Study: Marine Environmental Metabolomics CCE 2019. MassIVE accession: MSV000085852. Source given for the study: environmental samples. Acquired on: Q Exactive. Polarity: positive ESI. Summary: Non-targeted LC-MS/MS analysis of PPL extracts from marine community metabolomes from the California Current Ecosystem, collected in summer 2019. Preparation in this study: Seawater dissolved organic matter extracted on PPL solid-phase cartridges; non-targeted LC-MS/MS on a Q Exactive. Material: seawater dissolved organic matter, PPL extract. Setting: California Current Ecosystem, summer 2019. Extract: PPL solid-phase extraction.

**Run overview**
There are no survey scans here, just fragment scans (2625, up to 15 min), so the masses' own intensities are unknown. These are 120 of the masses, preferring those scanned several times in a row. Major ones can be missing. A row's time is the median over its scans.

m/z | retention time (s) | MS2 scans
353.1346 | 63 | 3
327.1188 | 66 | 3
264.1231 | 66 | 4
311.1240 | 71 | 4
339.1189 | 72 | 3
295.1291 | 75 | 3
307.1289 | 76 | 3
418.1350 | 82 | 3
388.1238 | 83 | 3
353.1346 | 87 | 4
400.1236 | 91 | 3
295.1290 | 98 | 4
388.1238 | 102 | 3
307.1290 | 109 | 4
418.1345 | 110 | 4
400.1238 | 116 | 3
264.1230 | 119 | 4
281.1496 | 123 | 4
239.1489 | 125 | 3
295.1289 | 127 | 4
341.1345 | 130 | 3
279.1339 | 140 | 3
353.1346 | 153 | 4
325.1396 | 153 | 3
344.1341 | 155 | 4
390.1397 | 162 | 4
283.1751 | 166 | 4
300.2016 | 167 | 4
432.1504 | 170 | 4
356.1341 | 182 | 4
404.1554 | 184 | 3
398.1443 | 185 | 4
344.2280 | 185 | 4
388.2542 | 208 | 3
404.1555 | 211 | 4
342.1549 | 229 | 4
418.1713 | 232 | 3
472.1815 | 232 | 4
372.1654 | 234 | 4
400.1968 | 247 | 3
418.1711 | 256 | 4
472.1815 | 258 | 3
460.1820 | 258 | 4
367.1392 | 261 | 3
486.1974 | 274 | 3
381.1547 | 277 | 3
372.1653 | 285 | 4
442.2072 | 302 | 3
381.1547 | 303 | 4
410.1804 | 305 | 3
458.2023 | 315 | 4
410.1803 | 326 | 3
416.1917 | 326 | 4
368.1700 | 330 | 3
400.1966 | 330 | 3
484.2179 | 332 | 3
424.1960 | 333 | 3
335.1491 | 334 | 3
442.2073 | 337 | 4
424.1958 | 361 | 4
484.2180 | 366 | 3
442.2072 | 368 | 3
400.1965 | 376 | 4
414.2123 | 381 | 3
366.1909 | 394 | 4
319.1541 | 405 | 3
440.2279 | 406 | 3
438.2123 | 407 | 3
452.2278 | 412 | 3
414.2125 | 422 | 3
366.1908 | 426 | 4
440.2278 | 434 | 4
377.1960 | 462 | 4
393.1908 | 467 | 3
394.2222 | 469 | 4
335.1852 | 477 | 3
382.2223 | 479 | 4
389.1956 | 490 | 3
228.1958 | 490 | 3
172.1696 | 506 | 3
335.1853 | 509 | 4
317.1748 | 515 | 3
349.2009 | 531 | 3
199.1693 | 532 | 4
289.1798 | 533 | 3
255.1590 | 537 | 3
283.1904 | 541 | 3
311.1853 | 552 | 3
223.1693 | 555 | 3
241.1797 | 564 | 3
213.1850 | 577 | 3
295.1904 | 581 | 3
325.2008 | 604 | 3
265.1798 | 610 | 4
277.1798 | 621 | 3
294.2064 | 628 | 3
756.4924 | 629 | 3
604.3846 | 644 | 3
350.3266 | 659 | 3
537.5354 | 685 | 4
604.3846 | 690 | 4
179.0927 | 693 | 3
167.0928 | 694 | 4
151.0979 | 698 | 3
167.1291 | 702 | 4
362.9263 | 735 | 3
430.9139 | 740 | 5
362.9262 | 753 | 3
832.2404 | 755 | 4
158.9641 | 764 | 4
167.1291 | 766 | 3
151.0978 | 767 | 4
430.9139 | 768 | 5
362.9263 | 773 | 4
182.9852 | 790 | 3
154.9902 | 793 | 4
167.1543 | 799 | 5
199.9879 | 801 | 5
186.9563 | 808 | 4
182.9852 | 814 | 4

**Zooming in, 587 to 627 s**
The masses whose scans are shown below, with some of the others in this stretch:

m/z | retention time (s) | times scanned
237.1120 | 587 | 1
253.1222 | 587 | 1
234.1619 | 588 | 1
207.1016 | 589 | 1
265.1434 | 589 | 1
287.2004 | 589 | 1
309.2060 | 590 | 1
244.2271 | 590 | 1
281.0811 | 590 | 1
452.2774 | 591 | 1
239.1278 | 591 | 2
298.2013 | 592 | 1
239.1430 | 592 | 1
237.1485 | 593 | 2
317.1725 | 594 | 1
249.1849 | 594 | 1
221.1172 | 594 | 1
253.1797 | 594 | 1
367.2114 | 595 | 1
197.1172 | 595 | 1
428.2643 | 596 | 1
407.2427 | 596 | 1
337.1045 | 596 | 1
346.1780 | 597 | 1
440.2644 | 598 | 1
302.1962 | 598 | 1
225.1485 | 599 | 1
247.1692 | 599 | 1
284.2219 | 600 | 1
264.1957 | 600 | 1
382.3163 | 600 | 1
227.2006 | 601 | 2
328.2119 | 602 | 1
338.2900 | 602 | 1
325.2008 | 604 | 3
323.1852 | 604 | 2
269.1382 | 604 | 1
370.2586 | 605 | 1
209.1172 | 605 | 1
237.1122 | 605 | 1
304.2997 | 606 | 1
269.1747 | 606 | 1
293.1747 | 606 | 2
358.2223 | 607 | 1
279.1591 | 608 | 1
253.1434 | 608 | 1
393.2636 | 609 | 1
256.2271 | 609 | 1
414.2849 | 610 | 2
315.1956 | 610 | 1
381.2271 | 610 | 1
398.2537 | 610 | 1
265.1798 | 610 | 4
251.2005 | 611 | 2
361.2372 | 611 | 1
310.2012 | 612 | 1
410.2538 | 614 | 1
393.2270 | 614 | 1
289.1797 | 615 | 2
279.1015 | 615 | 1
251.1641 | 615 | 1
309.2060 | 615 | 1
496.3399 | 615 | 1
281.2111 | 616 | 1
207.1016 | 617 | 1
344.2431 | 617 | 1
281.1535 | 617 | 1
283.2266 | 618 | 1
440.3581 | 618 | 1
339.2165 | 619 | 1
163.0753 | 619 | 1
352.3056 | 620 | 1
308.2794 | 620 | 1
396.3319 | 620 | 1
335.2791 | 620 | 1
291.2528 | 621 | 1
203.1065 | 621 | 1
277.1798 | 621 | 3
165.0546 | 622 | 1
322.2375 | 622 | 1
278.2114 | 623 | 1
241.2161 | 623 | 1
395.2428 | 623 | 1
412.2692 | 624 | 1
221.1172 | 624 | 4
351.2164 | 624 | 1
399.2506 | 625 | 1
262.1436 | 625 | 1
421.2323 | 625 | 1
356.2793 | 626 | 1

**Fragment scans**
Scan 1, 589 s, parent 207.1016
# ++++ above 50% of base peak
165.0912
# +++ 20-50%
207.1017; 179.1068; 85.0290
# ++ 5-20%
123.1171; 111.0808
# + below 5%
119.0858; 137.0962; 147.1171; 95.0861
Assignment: Ion formula C12H15O3+; adduct and structure open.
Peaks: 85.0290: C4H5O2+ | 111.0808: C7H11O+ (loss of C5H4O2) | 119.0858: C9H11+ (loss of C3H4O3) | 123.1171: C9H15+ (loss of C3O3) | 165.0912: C10H13O2+ (loss of C2H2O) | 179.1068: C11H15O2+ (loss of CO) | 207.1017: C12H15O3+ precursor

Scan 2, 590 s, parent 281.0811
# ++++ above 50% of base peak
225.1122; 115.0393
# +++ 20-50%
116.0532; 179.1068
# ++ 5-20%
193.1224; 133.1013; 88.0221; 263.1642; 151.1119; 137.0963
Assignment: Ion formula C10H21N2OS3+; adduct and structure open. This scan alone may not settle the call. Much of the strong signal is not assigned to this ion.

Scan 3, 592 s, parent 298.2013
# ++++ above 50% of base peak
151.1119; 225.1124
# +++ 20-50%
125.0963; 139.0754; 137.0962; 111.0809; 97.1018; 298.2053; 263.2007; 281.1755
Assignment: Ion formula C16H28NO4+; adduct and structure open.
Peaks: 97.1018: C7H13+ | 111.0809: C7H11O+ | 125.0963: C8H13O+ | 137.0962: C9H13O+ | 139.0754: C8H11O2+ | 151.1119: C10H15O+ | 225.1124: C12H17O4+ (loss of C4H11N) | 281.1755: C16H25O4+ (loss of NH3) | 298.2053: C16H28NO4+ precursor

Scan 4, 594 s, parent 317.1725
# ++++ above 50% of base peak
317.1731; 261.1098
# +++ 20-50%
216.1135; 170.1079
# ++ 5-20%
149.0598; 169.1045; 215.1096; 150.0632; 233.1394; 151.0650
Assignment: Ion formula probably C17H26NaO4+.
Peaks: 149.0598: C9H9O2+ | 216.1135: C12H17NaO2+• | 261.1098: C13H18NaO4+ (loss of C4H8) | 317.1731: C17H26NaO4+ precursor

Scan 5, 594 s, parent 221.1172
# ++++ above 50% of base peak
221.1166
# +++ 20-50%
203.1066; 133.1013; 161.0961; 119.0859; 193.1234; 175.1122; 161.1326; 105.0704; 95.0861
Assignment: Ion C13H17O3+, likely [M+H]+ of C13H16O3; structure open.
Peaks: 95.0861: C7H11+ | 105.0704: C8H9+ | 119.0859: C9H11+ | 133.1013: C10H13+ (loss of C3H4O3) | 161.0961: C11H13O+ (loss of C2H4O2) | 175.1122: C12H15O+ (loss of CH2O2) | 193.1234: C12H17O2+ (loss of CO) | 203.1066: C13H15O2+ (loss of H2O) | 221.1166: C13H17O3+ precursor

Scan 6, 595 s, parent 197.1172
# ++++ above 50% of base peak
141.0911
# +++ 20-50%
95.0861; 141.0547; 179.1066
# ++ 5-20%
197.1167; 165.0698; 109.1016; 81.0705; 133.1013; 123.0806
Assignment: Ion formula C11H17O3+; adduct and structure open.
Peaks: 81.0705: C6H9+ | 95.0861: C7H11+ | 109.1016: C8H13+ (loss of C3H4O3) | 123.0806: C8H11O+ (loss of C3H6O2) | 133.1013: C10H13+ (loss of CH2O2 + H2O) | 141.0547: C7H9O3+ (loss of C4H8) | 141.0911: C8H13O2+ (loss of C3H4O) | 179.1066: C11H15O2+ (loss of H2O) | 197.1167: C11H17O3+ precursor

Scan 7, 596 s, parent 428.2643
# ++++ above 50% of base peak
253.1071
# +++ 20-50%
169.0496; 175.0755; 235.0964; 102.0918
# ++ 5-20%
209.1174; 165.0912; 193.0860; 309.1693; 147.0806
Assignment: Ion formula C22H38NO7+; adduct and structure open.
Peaks: 147.0806: C10H11O+ | 165.0912: C10H13O2+ | 169.0496: C8H9O4+ | 175.0755: C11H11O2+ | 193.0860: C11H13O3+ | 209.1174: C12H17O3+ | 235.0964: C13H15O4+ | 253.1071: C13H17O5+

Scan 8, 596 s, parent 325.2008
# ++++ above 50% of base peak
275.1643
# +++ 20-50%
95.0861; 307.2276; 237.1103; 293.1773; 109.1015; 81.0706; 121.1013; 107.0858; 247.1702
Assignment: Ion formula C18H29O5+; adduct and structure open.
Peaks: 81.0706: C6H9+ | 95.0861: C7H11+ | 107.0858: C8H11+ | 109.1015: C8H13+ | 121.1013: C9H13+ | 247.1702: C16H23O2+ (loss of C2H6O3) | 275.1643: C17H23O3+

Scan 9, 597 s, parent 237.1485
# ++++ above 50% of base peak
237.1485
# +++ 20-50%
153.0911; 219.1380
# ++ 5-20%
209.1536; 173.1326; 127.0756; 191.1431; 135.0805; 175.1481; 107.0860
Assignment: Ion C14H21O3+, likely [M+H]+ of C14H20O3; structure open.
Peaks: 107.0860: C8H11+ | 127.0756: C7H11O2+ | 135.0805: C9H11O+ | 153.0911: C9H13O2+ (loss of C5H8O) | 173.1326: C13H17+ (loss of CH2O2 + H2O) | 175.1481: C13H19+ (loss of CH2O3) | 191.1431: C13H19O+ (loss of CH2O2) | 209.1536: C13H21O2+ (loss of CO) | 219.1380: C14H19O2+ (loss of H2O) | 237.1485: C14H21O3+ precursor

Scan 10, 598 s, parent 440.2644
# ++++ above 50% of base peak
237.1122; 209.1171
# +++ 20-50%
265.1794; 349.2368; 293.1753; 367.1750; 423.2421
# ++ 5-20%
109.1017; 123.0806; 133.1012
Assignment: Ion formula probably C23H38NO7+.
Peaks: 109.1017: C8H13+ | 123.0806: C8H11O+ | 133.1012: C10H13+ | 209.1171: C12H17O3+ | 237.1122: C13H17O4+ | 293.1753: C17H25O4+

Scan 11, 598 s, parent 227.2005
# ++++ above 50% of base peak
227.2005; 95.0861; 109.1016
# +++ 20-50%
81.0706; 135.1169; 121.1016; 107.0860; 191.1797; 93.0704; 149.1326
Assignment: Ion formula C14H27O2+; adduct and structure open.
Peaks: 81.0706: C6H9+ | 93.0704: C7H9+ | 95.0861: C7H11+ | 107.0860: C8H11+ | 109.1016: C8H13+ | 121.1016: C9H13+ | 149.1326: C11H17+ | 191.1797: C14H23+ (loss of 2 H2O) | 227.2005: C14H27O2+ precursor

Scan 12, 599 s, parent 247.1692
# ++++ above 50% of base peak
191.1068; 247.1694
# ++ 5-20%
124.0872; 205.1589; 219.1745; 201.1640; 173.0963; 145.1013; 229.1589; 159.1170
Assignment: Ion formula C16H23O2+; adduct and structure open.
Peaks: 145.1013: C11H13+ | 159.1170: C12H15+ (loss of C4H8O2) | 173.0963: C12H13O+ (loss of C4H10O) | 191.1068: C12H15O2+ (loss of C4H8) | 201.1640: C15H21+ (loss of CH2O2) | 205.1589: C14H21O+ (loss of C2H2O) | 219.1745: C15H23O+ (loss of CO) | 229.1589: C16H21O+ (loss of H2O) | 247.1694: C16H23O2+ precursor

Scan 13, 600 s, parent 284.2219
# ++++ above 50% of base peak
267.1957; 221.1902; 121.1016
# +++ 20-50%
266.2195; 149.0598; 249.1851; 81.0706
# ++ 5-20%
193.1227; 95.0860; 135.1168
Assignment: Ion formula C16H30NO3+; adduct and structure open.
Peaks: 81.0706: C6H9+ | 95.0860: C7H11+ | 121.1016: C9H13+ | 135.1168: C10H15+ | 149.0598: C9H9O2+ | 221.1902: C15H25O+ (loss of CH5NO2) | 249.1851: C16H25O2+ (loss of H2O + NH3) | 267.1957: C16H27O3+ (loss of NH3)

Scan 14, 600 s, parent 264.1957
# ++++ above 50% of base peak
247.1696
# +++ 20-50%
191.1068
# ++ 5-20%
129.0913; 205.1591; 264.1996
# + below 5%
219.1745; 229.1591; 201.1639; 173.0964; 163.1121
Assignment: Ion formula C16H26NO2+; adduct and structure open.
Peaks: 129.0913: C7H13O2+ | 191.1068: C12H15O2+ (loss of C4H11N) | 205.1591: C14H21O+ (loss of C2H5NO) | 247.1696: C16H23O2+ (loss of NH3) | 264.1996: C16H26NO2+ precursor

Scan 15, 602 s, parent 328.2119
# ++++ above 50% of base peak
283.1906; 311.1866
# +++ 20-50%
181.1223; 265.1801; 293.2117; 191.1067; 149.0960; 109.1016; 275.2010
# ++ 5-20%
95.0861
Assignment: Ion C17H30NO5+, likely [M+NH4]+ of C17H26O5; structure open.
Peaks: 95.0861: C7H11+ | 109.1016: C8H13+ | 149.0960: C10H13O+ | 181.1223: C11H17O2+ | 265.1801: C16H25O3+ (loss of CH5NO2) | 283.1906: C16H27O4+ (loss of CH3NO) | 311.1866: C17H27O5+ (loss of NH3)

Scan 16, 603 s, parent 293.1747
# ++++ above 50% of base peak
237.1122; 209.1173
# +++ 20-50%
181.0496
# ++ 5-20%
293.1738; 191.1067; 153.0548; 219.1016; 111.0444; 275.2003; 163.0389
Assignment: Comes out with scan 15, and together they fit one molecule, C17H26O5, as [M+NH4]+ there and [M+H-H2O]+ here. That would make the ion C17H25O4+.
Peaks: 111.0444: C6H7O2+ | 153.0548: C8H9O3+ | 163.0389: C9H7O3+ | 181.0496: C9H9O4+ | 191.1067: C12H15O2+ | 209.1173: C12H17O3+ (loss of C5H8O) | 219.1016: C13H15O3+ (loss of C4H10O) | 237.1122: C13H17O4+ (loss of C4H8) | 293.1738: C17H25O4+ precursor

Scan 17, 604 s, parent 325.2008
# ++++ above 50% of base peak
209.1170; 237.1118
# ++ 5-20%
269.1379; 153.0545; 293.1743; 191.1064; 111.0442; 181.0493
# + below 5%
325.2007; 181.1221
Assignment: Ion C18H29O5+, likely [M+H]+ of C18H28O5; structure open.
Peaks: 111.0442: C6H7O2+ | 153.0545: C8H9O3+ | 181.0493: C9H9O4+ | 191.1064: C12H15O2+ | 209.1170: C12H17O3+ | 325.2007: C18H29O5+ precursor

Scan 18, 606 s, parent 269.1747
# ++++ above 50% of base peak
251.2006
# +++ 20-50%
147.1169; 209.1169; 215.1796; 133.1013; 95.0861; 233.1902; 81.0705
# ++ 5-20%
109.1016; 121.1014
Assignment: Ion formula probably C15H25O4+.
Peaks: 81.0705: C6H9+ | 95.0861: C7H11+ | 109.1016: C8H13+ | 121.1014: C9H13+ | 133.1013: C10H13+ | 147.1169: C11H15+

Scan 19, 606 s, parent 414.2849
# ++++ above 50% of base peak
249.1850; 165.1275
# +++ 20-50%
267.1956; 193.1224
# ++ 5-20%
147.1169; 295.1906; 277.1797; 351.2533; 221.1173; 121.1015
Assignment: Ion C22H40NO6+, likely [M+NH4]+ of C22H36O6; structure open.
Peaks: 121.1015: C9H13+ | 147.1169: C11H15+ | 165.1275: C11H17O+ | 193.1224: C12H17O2+ | 221.1173: C13H17O3+ | 249.1850: C16H25O2+ | 267.1956: C16H27O3+ | 295.1906: C17H27O4+ | 351.2533: C21H35O4+ (loss of CH5NO2)

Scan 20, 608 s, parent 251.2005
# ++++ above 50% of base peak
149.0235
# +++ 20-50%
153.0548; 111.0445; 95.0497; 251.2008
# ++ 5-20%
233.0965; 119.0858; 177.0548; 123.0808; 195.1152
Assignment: Ion formula C16H27O2+; adduct and structure open. This scan alone may not settle the call.

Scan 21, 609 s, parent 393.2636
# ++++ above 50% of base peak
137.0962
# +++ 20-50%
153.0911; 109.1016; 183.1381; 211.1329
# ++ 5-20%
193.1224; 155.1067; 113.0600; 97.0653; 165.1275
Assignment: Ion formula C23H37O5+; adduct and structure open.
Peaks: 97.0653: C6H9O+ | 109.1016: C8H13+ | 113.0600: C6H9O2+ | 137.0962: C9H13O+ | 153.0911: C9H13O2+ | 155.1067: C9H15O2+ | 165.1275: C11H17O+ | 183.1381: C11H19O2+ | 193.1224: C12H17O2+ | 211.1329: C12H19O3+

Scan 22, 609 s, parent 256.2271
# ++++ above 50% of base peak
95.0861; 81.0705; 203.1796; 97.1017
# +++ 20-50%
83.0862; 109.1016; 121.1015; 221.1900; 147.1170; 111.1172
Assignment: Ion formula C15H30NO2+; adduct and structure open.
Peaks: 81.0705: C6H9+ | 83.0862: C6H11+ | 95.0861: C7H11+ | 97.1017: C7H13+ | 109.1016: C8H13+ | 111.1172: C8H15+ | 121.1015: C9H13+ | 203.1796: C15H23+ (loss of 2 H2O + NH3) | 221.1900: C15H25O+ (loss of H2O + NH3)

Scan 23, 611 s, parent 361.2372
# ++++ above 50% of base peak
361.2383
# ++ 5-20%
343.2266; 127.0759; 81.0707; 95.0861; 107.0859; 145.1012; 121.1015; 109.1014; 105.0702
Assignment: Ion formula C22H33O4+; adduct and structure open.
Peaks: 81.0707: C6H9+ | 95.0861: C7H11+ | 105.0702: C8H9+ | 107.0859: C8H11+ | 109.1014: C8H13+ | 121.1015: C9H13+ | 127.0759: C7H11O2+ | 145.1012: C11H13+ | 361.2383: C22H33O4+ precursor

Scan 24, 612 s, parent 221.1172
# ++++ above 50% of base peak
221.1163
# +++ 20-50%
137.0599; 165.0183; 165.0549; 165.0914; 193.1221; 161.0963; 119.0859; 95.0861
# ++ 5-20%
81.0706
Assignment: Mass differences fit CO to 193.1221, C4H8 to 165.0549, C2H4O2 to 161.0963. Low-mass fragments fit 161.0963 C11H13O+, 119.0859 C9H11+, 95.0861 C7H11+. Formula: undetermined. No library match.

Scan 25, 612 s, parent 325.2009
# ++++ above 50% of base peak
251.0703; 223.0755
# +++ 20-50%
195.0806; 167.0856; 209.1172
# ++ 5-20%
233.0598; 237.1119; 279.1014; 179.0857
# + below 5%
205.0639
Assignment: Ion formula probably C18H29O5+. This scan alone may not settle the call. Much of the strong signal is not assigned to this ion.

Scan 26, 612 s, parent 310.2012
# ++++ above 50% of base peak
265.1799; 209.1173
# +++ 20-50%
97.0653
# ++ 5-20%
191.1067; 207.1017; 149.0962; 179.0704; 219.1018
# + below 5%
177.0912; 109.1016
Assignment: Ion C17H28NO4+, likely [M+NH4]+ of C17H24O4; structure open.
Peaks: 97.0653: C6H9O+ | 109.1016: C8H13+ | 149.0962: C10H13O+ | 177.0912: C11H13O2+ | 179.0704: C10H11O3+ | 191.1067: C12H15O2+ | 207.1017: C12H15O3+ | 209.1173: C12H17O3+ | 265.1799: C16H25O3+ (loss of CH3NO)

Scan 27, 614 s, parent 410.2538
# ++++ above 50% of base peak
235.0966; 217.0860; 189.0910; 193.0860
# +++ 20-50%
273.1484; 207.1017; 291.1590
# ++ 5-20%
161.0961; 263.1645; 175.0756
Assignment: Ion C22H36NO6+, likely [M+NH4]+ of C22H32O6; structure open.
Peaks: 161.0961: C11H13O+ | 175.0756: C11H11O2+ | 189.0910: C12H13O2+ | 193.0860: C11H13O3+ | 207.1017: C12H15O3+ | 217.0860: C13H13O3+ | 235.0966: C13H15O4+ | 263.1645: C16H23O3+

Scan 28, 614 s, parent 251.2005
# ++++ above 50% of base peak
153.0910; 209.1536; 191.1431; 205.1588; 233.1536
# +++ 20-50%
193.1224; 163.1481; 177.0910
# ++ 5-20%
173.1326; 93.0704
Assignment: Ion formula C16H27O2+; adduct and structure open.
Peaks: 93.0704: C7H9+ | 153.0910: C9H13O2+ (loss of C7H14) | 163.1481: C12H19+ (loss of C4H8O2) | 173.1326: C13H17+ | 191.1431: C13H19O+ (loss of C3H8O) | 193.1224: C12H17O2+ (loss of C4H10) | 205.1588: C14H21O+ (loss of C2H6O) | 209.1536: C13H21O2+ (loss of C3H6)

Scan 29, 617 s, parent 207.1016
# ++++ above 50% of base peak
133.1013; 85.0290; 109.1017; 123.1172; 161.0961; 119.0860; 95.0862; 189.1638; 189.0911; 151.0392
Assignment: Ion formula C12H15O3+; adduct and structure open.
Peaks: 85.0290: C4H5O2+ | 95.0862: C7H11+ | 109.1017: C8H13+ (loss of C4H2O3) | 119.0860: C9H11+ (loss of C3H4O3) | 123.1172: C9H15+ (loss of C3O3) | 133.1013: C10H13+ (loss of C2H2O3) | 151.0392: C8H7O3+ (loss of C4H8) | 161.0961: C11H13O+ (loss of CH2O2) | 189.0911: C12H13O2+ (loss of H2O)

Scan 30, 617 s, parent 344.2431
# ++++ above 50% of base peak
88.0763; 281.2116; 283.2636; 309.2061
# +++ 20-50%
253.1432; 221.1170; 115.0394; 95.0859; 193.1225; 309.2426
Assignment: Ion formula C18H34NO5+; adduct and structure open.
Peaks: 95.0859: C7H11+ | 115.0394: C5H7O3+ | 281.2116: C17H29O3+ (loss of CH5NO2)

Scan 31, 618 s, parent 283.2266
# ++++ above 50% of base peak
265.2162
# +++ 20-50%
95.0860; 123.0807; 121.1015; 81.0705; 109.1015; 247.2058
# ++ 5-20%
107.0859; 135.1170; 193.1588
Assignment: Level 3: related to FA 18:2;O, with -CH2 (-14.0157 Da). So [M+H]+ of C17H30O3. Reads as one CH2 fewer (demethylated form or lower homolog). Treat the relationship as a lead only.
Peaks: 81.0705: C6H9+ | 95.0860: C7H11+ | 107.0859: C8H11+ | 109.1015: C8H13+ | 121.1015: C9H13+ | 135.1170: C10H15+ | 247.2058: C17H27O+ (loss of 2 H2O) | 265.2162: C17H29O2+ (loss of H2O)

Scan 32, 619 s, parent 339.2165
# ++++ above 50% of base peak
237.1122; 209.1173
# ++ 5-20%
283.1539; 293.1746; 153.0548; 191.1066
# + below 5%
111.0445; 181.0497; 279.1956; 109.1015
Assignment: Ion C19H31O5+, likely [M+H]+ of C19H30O5; structure open.
Peaks: 111.0445: C6H7O2+ | 153.0548: C8H9O3+ | 181.0497: C9H9O4+ | 191.1066: C12H15O2+ | 209.1173: C12H17O3+ | 237.1122: C13H17O4+ | 279.1956: C17H27O3+ (loss of C2H4O2)

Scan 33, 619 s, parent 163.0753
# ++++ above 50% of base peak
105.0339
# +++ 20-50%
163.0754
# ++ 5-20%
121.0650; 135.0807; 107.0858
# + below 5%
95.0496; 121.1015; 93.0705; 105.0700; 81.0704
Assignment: Ion formula C10H11O2+; adduct and structure open.
Peaks: 95.0496: C6H7O+ (loss of C4H4O) | 105.0339: C7H5O+ (loss of C3H6O) | 107.0858: C8H11+ (loss of C2O2) | 121.0650: C8H9O+ (loss of C2H2O) | 135.0807: C9H11O+ (loss of CO) | 163.0754: C10H11O2+ precursor

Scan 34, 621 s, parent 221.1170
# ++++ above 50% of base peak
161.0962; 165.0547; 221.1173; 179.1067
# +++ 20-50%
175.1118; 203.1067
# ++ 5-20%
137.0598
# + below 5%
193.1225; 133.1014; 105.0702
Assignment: Ion C13H17O3+, likely [M+H]+ of C13H16O3; structure open.
Peaks: 137.0598: C8H9O2+ (loss of C5H8O) | 161.0962: C11H13O+ (loss of C2H4O2) | 165.0547: C9H9O3+ (loss of C4H8) | 175.1118: C12H15O+ (loss of CH2O2) | 179.1067: C11H15O2+ (loss of C2H2O) | 193.1225: C12H17O2+ (loss of CO) | 203.1067: C13H15O2+ (loss of H2O) | 221.1173: C13H17O3+ precursor
Ranked candidates for C13H16O3 [M+H]+: CC(=O)C=CC12OC1(C)C=CC(=O)C2(C)C 0.29 | 7-tert-butyl-1-oxaspiro[4.5]deca-6,9-diene-2,8-dione, CC(C)(C)C1=CC2(C=CC1=O)CCC(=O)O2 0.05 | something else 0.66

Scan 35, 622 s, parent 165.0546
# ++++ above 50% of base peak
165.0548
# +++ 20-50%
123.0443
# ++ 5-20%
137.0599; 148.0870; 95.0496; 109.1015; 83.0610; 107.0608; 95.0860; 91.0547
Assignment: Ion formula C9H9O3+; adduct and structure open.
Peaks: 91.0547: C7H7+ (loss of C2H2O3) | 95.0496: C6H7O+ (loss of C3H2O2) | 123.0443: C7H7O2+ (loss of C2H2O) | 137.0599: C8H9O2+ (loss of CO) | 165.0548: C9H9O3+ precursor

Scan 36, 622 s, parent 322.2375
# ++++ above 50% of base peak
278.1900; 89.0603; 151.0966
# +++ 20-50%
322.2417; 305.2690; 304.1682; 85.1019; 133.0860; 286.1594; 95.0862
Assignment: Ion C19H32NO3+, likely [M+NH4]+ of C19H28O3; structure open.

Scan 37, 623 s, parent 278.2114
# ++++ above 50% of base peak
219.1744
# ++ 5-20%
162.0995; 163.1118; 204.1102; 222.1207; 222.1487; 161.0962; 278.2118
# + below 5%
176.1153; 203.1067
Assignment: Ion formula C17H28NO2+; adduct and structure open. Class: Benzene and substituted derivatives.
Peaks: 161.0962: C11H13O+ | 163.1118: C11H15O+ | 219.1744: C15H23O+ (loss of C2H5NO) | 222.1487: C13H20NO2+ (loss of C4H8) | 278.2118: C17H28NO2+ precursor

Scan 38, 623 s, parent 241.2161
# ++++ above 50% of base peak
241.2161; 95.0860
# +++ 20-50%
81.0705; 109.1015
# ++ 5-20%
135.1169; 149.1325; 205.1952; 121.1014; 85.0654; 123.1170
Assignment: Ion C15H29O2+, likely [M+H]+ of C15H28O2; structure open.
Peaks: 81.0705: C6H9+ | 85.0654: C5H9O+ | 95.0860: C7H11+ | 109.1015: C8H13+ | 121.1014: C9H13+ | 123.1170: C9H15+ | 205.1952: C15H25+ (loss of 2 H2O) | 241.2161: C15H29O2+ precursor

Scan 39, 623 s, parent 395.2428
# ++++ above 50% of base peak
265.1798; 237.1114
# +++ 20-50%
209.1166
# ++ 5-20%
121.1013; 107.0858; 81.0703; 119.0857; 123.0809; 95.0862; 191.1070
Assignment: Ion formula probably C22H35O6+.
Peaks: 81.0703: C6H9+ | 95.0862: C7H11+ | 107.0858: C8H11+ | 119.0857: C9H11+ | 121.1013: C9H13+ | 123.0809: C8H11O+ | 191.1070: C12H15O2+ | 265.1798: C16H25O3+
Ranked candidates for C22H34O6 [M+H]+: delta18-13-NeuroF, CCC(O)C=CC(O)C1CC(O)C(CC=CCC=CCC=CCCC(=O)O)O1 0.29 | CCC=CCC(O)C=CC(O)C1CC(O)C(CC=CCC=CCCC(=O)O)O1 0.05 | CCC(O)C=CC1OC(C(O)CC=CCC=CCC=CCCC(=O)O)CC1O 0.03 | something else 0.63

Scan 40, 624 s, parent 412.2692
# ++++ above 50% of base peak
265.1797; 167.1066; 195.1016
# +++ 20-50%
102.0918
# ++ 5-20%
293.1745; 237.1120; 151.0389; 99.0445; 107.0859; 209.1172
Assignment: Ion formula C22H38NO6+; adduct and structure open.
Peaks: 99.0445: C5H7O2+ | 107.0859: C8H11+ | 151.0389: C8H7O3+ | 167.1066: C10H15O2+ | 195.1016: C11H15O3+ | 209.1172: C12H17O3+ | 237.1120: C13H17O4+

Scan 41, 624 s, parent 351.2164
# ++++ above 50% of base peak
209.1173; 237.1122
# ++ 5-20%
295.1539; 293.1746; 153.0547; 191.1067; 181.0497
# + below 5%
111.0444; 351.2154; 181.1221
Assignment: Ion formula probably C20H31O5+.
Peaks: 111.0444: C6H7O2+ | 153.0547: C8H9O3+ | 181.0497: C9H9O4+ | 191.1067: C12H15O2+ | 209.1173: C12H17O3+ | 237.1122: C13H17O4+ | 351.2154: C20H31O5+ precursor

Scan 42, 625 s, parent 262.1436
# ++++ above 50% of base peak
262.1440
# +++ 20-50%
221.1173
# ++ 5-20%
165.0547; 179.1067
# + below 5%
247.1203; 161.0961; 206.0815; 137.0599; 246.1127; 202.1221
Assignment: Ion formula C15H20NO3+; adduct and structure open.
Peaks: 137.0599: C8H9O2+ | 161.0961: C11H13O+ | 165.0547: C9H9O3+ (loss of C6H11N) | 179.1067: C11H15O2+ (loss of C4H5NO) | 206.0815: C11H12NO3+ (loss of C4H8) | 221.1173: C13H17O3+ (loss of C2H3N) | 246.1127: C14H16NO3+ (loss of CH4) | 262.1440: C15H20NO3+ precursor

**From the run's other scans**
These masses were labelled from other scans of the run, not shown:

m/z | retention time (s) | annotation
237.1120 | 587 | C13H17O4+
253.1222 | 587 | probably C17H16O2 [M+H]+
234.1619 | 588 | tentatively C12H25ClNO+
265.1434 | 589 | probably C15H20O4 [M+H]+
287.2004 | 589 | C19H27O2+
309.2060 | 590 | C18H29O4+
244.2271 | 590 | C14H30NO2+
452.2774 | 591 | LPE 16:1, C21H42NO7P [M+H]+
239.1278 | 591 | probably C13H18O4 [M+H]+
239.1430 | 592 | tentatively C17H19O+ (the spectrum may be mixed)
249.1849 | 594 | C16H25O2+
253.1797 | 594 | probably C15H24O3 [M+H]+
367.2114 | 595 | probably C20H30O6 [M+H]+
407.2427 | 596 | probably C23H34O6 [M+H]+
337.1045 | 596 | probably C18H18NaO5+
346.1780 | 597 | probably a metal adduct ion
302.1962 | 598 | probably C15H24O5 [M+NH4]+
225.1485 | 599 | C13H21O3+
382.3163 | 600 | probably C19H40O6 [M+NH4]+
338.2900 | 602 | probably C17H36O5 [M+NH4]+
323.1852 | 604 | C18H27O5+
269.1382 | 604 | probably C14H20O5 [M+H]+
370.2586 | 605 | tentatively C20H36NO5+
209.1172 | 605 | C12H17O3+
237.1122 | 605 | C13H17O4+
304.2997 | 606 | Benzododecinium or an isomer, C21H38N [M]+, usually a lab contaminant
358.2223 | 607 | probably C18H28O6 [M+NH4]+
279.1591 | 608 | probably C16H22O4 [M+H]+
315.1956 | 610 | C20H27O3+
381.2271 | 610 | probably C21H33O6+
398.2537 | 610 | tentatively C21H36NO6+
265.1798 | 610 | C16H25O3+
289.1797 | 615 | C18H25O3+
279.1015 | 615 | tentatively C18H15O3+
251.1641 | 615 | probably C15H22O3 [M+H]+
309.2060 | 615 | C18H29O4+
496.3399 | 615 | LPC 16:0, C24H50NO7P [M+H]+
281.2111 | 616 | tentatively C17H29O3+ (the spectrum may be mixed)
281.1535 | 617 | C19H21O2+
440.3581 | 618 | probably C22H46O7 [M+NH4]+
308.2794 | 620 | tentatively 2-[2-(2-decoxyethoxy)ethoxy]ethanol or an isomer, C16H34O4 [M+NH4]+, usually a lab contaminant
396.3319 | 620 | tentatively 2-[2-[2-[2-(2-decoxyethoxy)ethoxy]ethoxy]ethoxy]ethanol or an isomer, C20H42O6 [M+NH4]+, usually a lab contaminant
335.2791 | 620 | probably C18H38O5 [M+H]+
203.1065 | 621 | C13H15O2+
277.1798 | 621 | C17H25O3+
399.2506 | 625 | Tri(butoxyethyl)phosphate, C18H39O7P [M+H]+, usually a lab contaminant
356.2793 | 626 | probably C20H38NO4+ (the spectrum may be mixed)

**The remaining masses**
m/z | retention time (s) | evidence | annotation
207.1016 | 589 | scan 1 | C12H15O3+
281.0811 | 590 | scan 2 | probably C10H21N2OS3+ (the spectrum may be mixed)
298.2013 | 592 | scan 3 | C16H28NO4+
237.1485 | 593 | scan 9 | probably C14H20O3 [M+H]+
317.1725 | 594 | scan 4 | tentatively C17H26NaO4+
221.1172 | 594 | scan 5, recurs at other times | probably C13H16O3 [M+H]+ (perhaps background, or a peak's tail)
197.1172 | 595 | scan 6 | C11H17O3+
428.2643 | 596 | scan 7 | C22H38NO7+
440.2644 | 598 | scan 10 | tentatively C23H38NO7+
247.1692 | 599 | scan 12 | C16H23O2+
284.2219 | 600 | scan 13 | C16H30NO3+
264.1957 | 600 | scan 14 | C16H26NO2+
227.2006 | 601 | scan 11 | C14H27O2+
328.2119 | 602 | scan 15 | probably C17H26O5 [M+NH4]+
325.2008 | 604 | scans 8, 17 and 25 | probably C18H28O5 [M+H]+
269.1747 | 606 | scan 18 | tentatively C15H25O4+
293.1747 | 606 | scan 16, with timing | probably [M+H-H2O]+ of the molecule that gives 328.2119 (C17H26O5)
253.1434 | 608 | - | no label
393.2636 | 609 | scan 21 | C23H37O5+
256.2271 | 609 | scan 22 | C15H30NO2+
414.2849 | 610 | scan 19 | probably C22H36O6 [M+NH4]+
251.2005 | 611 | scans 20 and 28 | probably C16H27O2+
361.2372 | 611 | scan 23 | C22H33O4+
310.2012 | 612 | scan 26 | probably C17H24O4 [M+NH4]+
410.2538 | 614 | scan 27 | probably C22H32O6 [M+NH4]+
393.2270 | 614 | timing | probably [M+H]+ of the molecule that gives 410.2538 (C22H32O6)
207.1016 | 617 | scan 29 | C12H15O3+
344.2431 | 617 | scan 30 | C18H34NO5+
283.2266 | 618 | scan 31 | probably C17H30O3 [M+H]+
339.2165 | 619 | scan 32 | probably C19H30O5 [M+H]+
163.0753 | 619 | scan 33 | C10H11O2+
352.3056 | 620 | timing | probably [M+NH4]+ of the molecule that gives 335.2791 (C18H38O5)
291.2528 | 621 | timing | probably [M+H]+ of the molecule that gives 308.2794 (tentatively 2-[2-(2-decoxyethoxy)ethoxy]ethanol or an isomer), usually a lab contaminant
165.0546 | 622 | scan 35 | C9H9O3+
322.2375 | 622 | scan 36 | probably C19H28O3 [M+NH4]+
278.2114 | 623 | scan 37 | C17H28NO2+
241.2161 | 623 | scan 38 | probably C15H28O2 [M+H]+
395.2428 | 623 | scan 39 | tentatively C22H35O6+
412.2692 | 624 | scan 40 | C22H38NO6+
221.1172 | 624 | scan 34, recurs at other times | probably C13H16O3 [M+H]+ (perhaps background, or a peak's tail)
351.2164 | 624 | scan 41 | tentatively C20H31O5+
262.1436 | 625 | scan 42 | C15H20NO3+
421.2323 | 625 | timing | probably [M+Na]+ of the molecule that gives 399.2506 (Tri(butoxyethyl)phosphate), usually a lab contaminant

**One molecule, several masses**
- At 602 s, 2 masses probably come from one molecule, C17H26O5: 328.2119 [M+NH4]+ and 293.1747 [M+H-H2O]+.
- At 614 s, 2 masses probably come from one molecule, C22H32O6: 410.2538 [M+NH4]+ and 393.2270 [M+H]+.
- At 620 s, 2 masses probably come from one molecule, tentatively 2-[2-(2-decoxyethoxy)ethoxy]ethanol or an isomer (C16H34O4), usually a lab contaminant: 308.2794 [M+NH4]+ and 291.2528 [M+H]+.
- At 620 s, 2 masses probably come from one molecule, C18H38O5: 335.2791 [M+H]+ and 352.3056 [M+NH4]+.
- At 625 s, 2 masses probably come from one molecule, Tri(butoxyethyl)phosphate (C18H39O7P), usually a lab contaminant: 399.2506 [M+H]+ and 421.2323 [M+Na]+.